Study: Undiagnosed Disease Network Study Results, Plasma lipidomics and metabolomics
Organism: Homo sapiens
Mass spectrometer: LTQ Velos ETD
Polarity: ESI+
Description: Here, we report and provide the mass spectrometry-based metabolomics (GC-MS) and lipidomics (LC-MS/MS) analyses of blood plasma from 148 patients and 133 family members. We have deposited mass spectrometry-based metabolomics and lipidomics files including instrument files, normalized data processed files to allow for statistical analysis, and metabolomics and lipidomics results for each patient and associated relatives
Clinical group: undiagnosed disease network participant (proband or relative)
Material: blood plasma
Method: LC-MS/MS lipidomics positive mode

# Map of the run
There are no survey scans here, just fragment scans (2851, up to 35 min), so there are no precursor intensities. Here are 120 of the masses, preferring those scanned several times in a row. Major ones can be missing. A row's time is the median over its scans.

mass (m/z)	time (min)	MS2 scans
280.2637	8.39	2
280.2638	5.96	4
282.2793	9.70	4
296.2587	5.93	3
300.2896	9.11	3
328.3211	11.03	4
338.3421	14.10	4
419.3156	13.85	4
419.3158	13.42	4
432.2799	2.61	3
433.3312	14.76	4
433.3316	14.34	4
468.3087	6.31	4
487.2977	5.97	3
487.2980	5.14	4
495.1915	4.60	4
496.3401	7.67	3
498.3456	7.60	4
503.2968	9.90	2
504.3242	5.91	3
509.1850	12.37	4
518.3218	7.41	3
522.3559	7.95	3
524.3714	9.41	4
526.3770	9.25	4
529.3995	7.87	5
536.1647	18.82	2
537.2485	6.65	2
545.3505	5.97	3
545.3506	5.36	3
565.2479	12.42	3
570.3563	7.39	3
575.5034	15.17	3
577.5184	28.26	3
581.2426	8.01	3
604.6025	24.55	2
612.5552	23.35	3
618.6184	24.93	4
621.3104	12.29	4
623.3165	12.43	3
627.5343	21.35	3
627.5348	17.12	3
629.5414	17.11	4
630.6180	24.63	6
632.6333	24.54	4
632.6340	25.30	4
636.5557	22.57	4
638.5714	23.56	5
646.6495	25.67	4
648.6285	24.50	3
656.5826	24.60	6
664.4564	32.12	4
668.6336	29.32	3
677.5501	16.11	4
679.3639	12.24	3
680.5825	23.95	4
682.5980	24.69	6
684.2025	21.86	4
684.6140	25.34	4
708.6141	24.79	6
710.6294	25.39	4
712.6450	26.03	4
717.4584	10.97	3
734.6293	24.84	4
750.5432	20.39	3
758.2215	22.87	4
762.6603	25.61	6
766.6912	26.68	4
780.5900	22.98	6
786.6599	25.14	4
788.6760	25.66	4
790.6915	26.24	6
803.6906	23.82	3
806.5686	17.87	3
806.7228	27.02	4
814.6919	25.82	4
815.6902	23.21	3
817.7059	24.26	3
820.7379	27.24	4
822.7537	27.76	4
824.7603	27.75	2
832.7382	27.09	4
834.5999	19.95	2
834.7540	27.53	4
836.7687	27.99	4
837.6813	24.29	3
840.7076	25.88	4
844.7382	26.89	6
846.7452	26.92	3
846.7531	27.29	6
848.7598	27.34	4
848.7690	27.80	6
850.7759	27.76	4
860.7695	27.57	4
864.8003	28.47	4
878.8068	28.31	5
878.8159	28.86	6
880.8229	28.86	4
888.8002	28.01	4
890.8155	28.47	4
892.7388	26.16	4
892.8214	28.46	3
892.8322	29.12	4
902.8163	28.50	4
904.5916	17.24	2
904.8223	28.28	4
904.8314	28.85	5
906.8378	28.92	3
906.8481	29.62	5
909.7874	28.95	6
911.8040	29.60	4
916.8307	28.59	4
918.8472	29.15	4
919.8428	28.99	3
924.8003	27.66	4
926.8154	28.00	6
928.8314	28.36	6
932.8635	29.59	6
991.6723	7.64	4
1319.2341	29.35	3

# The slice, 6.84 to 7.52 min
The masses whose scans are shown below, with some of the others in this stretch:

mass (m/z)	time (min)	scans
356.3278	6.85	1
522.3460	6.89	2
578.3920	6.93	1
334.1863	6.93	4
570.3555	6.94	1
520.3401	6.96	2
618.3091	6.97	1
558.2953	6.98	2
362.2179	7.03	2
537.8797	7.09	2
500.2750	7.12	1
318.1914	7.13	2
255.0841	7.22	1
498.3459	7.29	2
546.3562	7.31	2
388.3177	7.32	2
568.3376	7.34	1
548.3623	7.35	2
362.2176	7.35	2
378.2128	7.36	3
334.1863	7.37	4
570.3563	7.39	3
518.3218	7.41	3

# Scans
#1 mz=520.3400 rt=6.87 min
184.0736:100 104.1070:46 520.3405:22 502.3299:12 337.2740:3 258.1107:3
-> [M+H]+ of LPC 18:2, C26H50NO7P (rule-based lipid annotation).
Peaks:
- 520.3405 C26H51NO7P+ precursor
- 502.3299 C26H49NO6P+ loss of H2O
- 184.0736 C5H15NO4P+
- 104.1070 C5H14NO+

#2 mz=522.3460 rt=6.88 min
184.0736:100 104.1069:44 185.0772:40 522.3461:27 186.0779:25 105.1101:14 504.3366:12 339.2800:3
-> Likely the lipid LPC 18:2 (C26H50NO7P, [M+H]+). The selected precursor is its M+2 isotope peak.

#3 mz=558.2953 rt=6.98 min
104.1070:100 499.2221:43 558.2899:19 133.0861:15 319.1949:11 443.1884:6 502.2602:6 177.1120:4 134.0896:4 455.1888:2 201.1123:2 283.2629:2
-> Comes out with scan 1, and together they fit one molecule, C26H50NO7P, as [M+H]+ there and [M+K]+ here. A weak lead: LPC 18:2, C26H50NO7P, [M+K]+. This ion alone may not settle the call.
Peaks:
- 558.2899 C26H50KNO7P+ precursor
- 499.2221 C23H41KO7P+ loss of C3H9N
- 104.1070 C5H14NO+

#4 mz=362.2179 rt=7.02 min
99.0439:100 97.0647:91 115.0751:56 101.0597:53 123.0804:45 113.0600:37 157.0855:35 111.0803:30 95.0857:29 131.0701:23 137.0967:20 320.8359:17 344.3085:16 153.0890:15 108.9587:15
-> Ion C17H32NO7+, likely [M+NH4]+ of C17H28O7; structure open.
Peaks:
- 157.0855 C8H13O3+
- 137.0967 C9H13O+
- 131.0701 C6H11O3+
- 123.0804 C8H11O+
- 115.0751 C6H11O2+
- 113.0600 C6H9O2+
- 111.0803 C7H11O+
- 101.0597 C5H9O2+
- 99.0439 C5H7O2+
- 97.0647 C6H9O+
- 95.0857 C7H11+

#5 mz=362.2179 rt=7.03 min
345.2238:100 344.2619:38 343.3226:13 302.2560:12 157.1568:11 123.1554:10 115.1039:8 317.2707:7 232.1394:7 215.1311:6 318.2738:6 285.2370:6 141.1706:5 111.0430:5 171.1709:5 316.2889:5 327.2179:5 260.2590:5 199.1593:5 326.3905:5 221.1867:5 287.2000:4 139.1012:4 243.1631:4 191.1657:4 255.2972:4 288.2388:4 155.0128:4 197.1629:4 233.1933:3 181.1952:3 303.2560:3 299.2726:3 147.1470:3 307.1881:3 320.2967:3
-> The ion is C17H32NO7+. This scan alone may not settle the call.

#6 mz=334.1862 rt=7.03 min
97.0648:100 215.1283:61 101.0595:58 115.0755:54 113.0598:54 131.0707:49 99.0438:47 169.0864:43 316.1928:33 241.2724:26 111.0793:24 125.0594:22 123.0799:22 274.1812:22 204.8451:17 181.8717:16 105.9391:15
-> Ion C15H28NO7+, likely [M+NH4]+ of C15H24O7; structure open. This scan alone may not settle the call.
Peaks:
- 215.1283 C11H19O4+ loss of C4H9NO3
- 169.0864 C9H13O3+ loss of C6H15NO4
- 131.0707 C6H11O3+
- 125.0594 C7H9O2+
- 123.0799 C8H11O+
- 115.0755 C6H11O2+
- 113.0598 C6H9O2+
- 101.0595 C5H9O2+
- 99.0438 C5H7O2+
- 97.0648 C6H9O+

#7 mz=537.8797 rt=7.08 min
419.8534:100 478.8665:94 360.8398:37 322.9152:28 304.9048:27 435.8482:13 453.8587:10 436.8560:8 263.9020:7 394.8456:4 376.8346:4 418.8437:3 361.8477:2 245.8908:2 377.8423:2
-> Likely inorganic or metal-containing ion.

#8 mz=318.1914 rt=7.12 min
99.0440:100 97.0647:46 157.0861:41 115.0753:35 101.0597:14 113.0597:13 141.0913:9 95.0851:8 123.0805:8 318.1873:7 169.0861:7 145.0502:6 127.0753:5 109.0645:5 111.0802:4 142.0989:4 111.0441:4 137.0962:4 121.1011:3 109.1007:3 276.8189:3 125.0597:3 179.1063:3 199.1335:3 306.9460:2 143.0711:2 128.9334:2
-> Ion C15H28NO6+, likely [M+NH4]+ of C15H24O6; structure open.
Structure candidates for C15H24O6 [M+NH4]+, most likely first:
- CC=COC1C(C2COC(C)(C)O2)OC2OC(C)(C)OC21: 11%
- other: 89%
Peaks:
- 169.0861 C9H13O3+ loss of C6H15NO3
- 157.0861 C8H13O3+ loss of C7H15NO3
- 145.0502 C6H9O4+ loss of C9H19NO2
- 141.0913 C8H13O2+ loss of C7H15NO4
- 127.0753 C7H11O2+ loss of C8H17NO4
- 123.0805 C8H11O+ loss of C7H17NO5
- 115.0753 C6H11O2+
- 113.0597 C6H9O2+
- 111.0802 C7H11O+
- 109.0645 C7H9O+
- 101.0597 C5H9O2+
- 99.0440 C5H7O2+
- 97.0647 C6H9O+
- 95.0851 C7H11+

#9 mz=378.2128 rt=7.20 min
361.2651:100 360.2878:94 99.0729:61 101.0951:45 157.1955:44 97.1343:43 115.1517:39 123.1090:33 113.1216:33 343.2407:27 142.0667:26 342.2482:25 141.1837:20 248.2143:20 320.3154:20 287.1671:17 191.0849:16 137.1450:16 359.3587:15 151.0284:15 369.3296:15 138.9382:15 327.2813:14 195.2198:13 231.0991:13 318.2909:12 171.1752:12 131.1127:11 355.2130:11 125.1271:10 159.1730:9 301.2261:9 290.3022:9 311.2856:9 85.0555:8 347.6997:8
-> Best ion formula, uncertain: C17H32NO8+. This scan alone may not settle the call.

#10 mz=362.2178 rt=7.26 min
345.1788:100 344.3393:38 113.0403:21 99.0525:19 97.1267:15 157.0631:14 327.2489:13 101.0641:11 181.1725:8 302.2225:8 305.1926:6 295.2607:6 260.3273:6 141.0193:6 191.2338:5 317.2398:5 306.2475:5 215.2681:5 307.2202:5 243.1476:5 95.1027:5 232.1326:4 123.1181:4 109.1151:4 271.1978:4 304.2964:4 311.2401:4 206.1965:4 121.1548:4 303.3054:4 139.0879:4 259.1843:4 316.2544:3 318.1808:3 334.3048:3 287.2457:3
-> The ion is C17H32NO7+. This scan alone may not settle the call.

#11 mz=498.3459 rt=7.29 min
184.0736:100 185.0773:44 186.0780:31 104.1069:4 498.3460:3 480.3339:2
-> Best ion formula, uncertain: C24H51NO7P+. The selected precursor is its M+2 isotope peak.

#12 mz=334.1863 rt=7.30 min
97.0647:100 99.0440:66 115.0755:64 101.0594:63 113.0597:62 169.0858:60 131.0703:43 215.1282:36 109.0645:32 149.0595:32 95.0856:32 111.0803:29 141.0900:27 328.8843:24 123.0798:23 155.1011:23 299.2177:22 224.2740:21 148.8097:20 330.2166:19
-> Ion C15H28NO7+, likely [M+NH4]+ of C15H24O7; structure open. This scan alone may not settle the call.
Peaks:
- 215.1282 C11H19O4+ loss of C4H9NO3
- 169.0858 C9H13O3+ loss of C6H15NO4
- 149.0595 C9H9O2+
- 131.0703 C6H11O3+
- 123.0798 C8H11O+
- 115.0755 C6H11O2+
- 113.0597 C6H9O2+
- 111.0803 C7H11O+
- 109.0645 C7H9O+
- 101.0594 C5H9O2+
- 99.0440 C5H7O2+
- 97.0647 C6H9O+
- 95.0856 C7H11+

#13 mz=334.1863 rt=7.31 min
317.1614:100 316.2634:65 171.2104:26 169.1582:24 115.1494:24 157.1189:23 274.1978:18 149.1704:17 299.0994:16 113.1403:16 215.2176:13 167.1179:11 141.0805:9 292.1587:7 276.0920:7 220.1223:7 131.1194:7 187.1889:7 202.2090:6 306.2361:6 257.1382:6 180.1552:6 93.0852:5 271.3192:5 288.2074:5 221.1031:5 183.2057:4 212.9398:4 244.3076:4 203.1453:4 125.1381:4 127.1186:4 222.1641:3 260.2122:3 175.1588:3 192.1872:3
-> The ion is C15H28NO7+. This scan alone may not settle the call.

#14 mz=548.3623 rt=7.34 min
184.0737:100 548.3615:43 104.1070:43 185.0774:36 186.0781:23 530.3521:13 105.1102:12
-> A weak lead: LPC 20:3, C28H52NO7P, [M+H]+. The selected precursor is its M+2 isotope peak.

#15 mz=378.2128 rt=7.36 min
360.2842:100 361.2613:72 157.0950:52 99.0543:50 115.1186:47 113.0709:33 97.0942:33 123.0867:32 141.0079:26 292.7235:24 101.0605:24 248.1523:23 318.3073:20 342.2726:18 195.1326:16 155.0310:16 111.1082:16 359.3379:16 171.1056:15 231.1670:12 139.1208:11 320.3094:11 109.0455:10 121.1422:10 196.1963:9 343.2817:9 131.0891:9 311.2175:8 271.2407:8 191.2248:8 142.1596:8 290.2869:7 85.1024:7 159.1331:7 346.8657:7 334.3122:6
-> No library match. Formula: undetermined. Small ions: 142.1596 C9H20N+, 113.0709 C5H9N2O+.

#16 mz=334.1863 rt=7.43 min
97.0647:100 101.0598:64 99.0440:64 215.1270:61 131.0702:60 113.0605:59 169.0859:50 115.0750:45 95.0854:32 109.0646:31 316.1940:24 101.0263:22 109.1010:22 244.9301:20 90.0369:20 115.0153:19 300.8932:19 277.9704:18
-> The ion is C15H28NO7+. This scan alone may not settle the call.
Peaks:
- 215.1270 C11H19O4+ loss of C4H9NO3
- 169.0859 C9H13O3+ loss of C6H15NO4
- 131.0702 C6H11O3+
- 115.0750 C6H11O2+
- 113.0605 C6H9O2+
- 109.1010 C8H13+
- 109.0646 C7H9O+
- 101.0598 C5H9O2+
- 99.0440 C5H7O2+
- 97.0647 C6H9O+
- 95.0854 C7H11+

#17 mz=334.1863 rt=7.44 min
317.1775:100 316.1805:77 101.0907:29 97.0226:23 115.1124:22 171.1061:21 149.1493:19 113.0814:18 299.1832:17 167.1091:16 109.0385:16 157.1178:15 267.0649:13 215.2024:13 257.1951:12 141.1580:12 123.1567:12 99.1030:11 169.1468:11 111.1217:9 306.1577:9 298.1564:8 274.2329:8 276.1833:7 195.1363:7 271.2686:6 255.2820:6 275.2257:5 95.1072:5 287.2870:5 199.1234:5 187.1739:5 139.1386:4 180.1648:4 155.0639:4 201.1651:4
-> The ion is C15H28NO7+. This scan alone may not settle the call.

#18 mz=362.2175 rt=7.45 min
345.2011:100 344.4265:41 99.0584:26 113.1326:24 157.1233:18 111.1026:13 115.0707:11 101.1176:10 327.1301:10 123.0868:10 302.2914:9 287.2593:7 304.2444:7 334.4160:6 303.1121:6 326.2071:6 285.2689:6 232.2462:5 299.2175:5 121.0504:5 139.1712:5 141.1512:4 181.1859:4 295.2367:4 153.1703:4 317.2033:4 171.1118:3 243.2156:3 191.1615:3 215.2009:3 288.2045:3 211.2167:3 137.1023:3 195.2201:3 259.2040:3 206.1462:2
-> The ion is C17H32NO7+. This scan alone may not settle the call.

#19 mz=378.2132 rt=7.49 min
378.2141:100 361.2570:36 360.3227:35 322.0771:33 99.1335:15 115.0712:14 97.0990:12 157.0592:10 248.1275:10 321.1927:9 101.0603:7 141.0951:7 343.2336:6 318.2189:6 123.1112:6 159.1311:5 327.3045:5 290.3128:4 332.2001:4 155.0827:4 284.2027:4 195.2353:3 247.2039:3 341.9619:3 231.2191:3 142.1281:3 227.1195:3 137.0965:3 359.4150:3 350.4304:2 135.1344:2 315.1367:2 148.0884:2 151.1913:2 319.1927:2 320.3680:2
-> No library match. Formula: undetermined. Small ions: 137.0965 C9H13O+, 101.0603 C5H9O2+.

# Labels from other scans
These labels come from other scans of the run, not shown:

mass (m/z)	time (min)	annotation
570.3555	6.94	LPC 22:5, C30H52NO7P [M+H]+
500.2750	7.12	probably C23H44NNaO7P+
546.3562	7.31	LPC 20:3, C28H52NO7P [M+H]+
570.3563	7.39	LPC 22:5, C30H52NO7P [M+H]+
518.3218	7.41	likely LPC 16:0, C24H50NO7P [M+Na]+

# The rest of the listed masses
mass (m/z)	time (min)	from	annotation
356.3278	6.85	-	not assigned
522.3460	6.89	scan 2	perhaps an isotope peak of C26H51NO7P+
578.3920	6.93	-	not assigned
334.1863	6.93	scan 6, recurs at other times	probably C15H24O7 [M+NH4]+ (perhaps background, or a peak's tail)
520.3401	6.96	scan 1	LPC 18:2, C26H50NO7P [M+H]+
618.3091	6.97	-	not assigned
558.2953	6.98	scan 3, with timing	probably [M+K]+ of the molecule that gives 520.3401 (LPC 18:2)
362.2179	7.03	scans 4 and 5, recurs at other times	probably C17H28O7 [M+NH4]+ (perhaps background, or a peak's tail)
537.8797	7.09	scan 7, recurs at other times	probably an inorganic or metal-containing ion (perhaps background, or a peak's tail)
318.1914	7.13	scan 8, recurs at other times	probably C15H24O6 [M+NH4]+ (perhaps background, or a peak's tail)
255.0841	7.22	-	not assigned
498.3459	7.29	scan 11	perhaps an isotope peak of C24H51NO7P+
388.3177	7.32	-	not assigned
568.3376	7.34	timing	probably [M+Na]+ of the molecule that gives 546.3562 (LPC 20:3)
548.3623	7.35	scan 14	perhaps an isotope peak of C28H53NO7P+
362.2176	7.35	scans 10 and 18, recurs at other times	probably C17H32NO7+ (perhaps background, or a peak's tail)
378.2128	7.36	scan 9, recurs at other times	tentatively C17H32NO8+ (perhaps background, or a peak's tail)
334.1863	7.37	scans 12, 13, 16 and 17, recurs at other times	probably C15H24O7 [M+NH4]+ (perhaps background, or a peak's tail)

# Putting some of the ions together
- At 6.96 min, 2 masses probably come from one molecule, LPC 18:2 (C26H50NO7P): 520.3401 [M+H]+ and 558.2953 [M+K]+.
- At 7.31 min, 2 masses probably come from one molecule, LPC 20:3 (C28H52NO7P): 546.3562 [M+H]+ and 568.3376 [M+Na]+.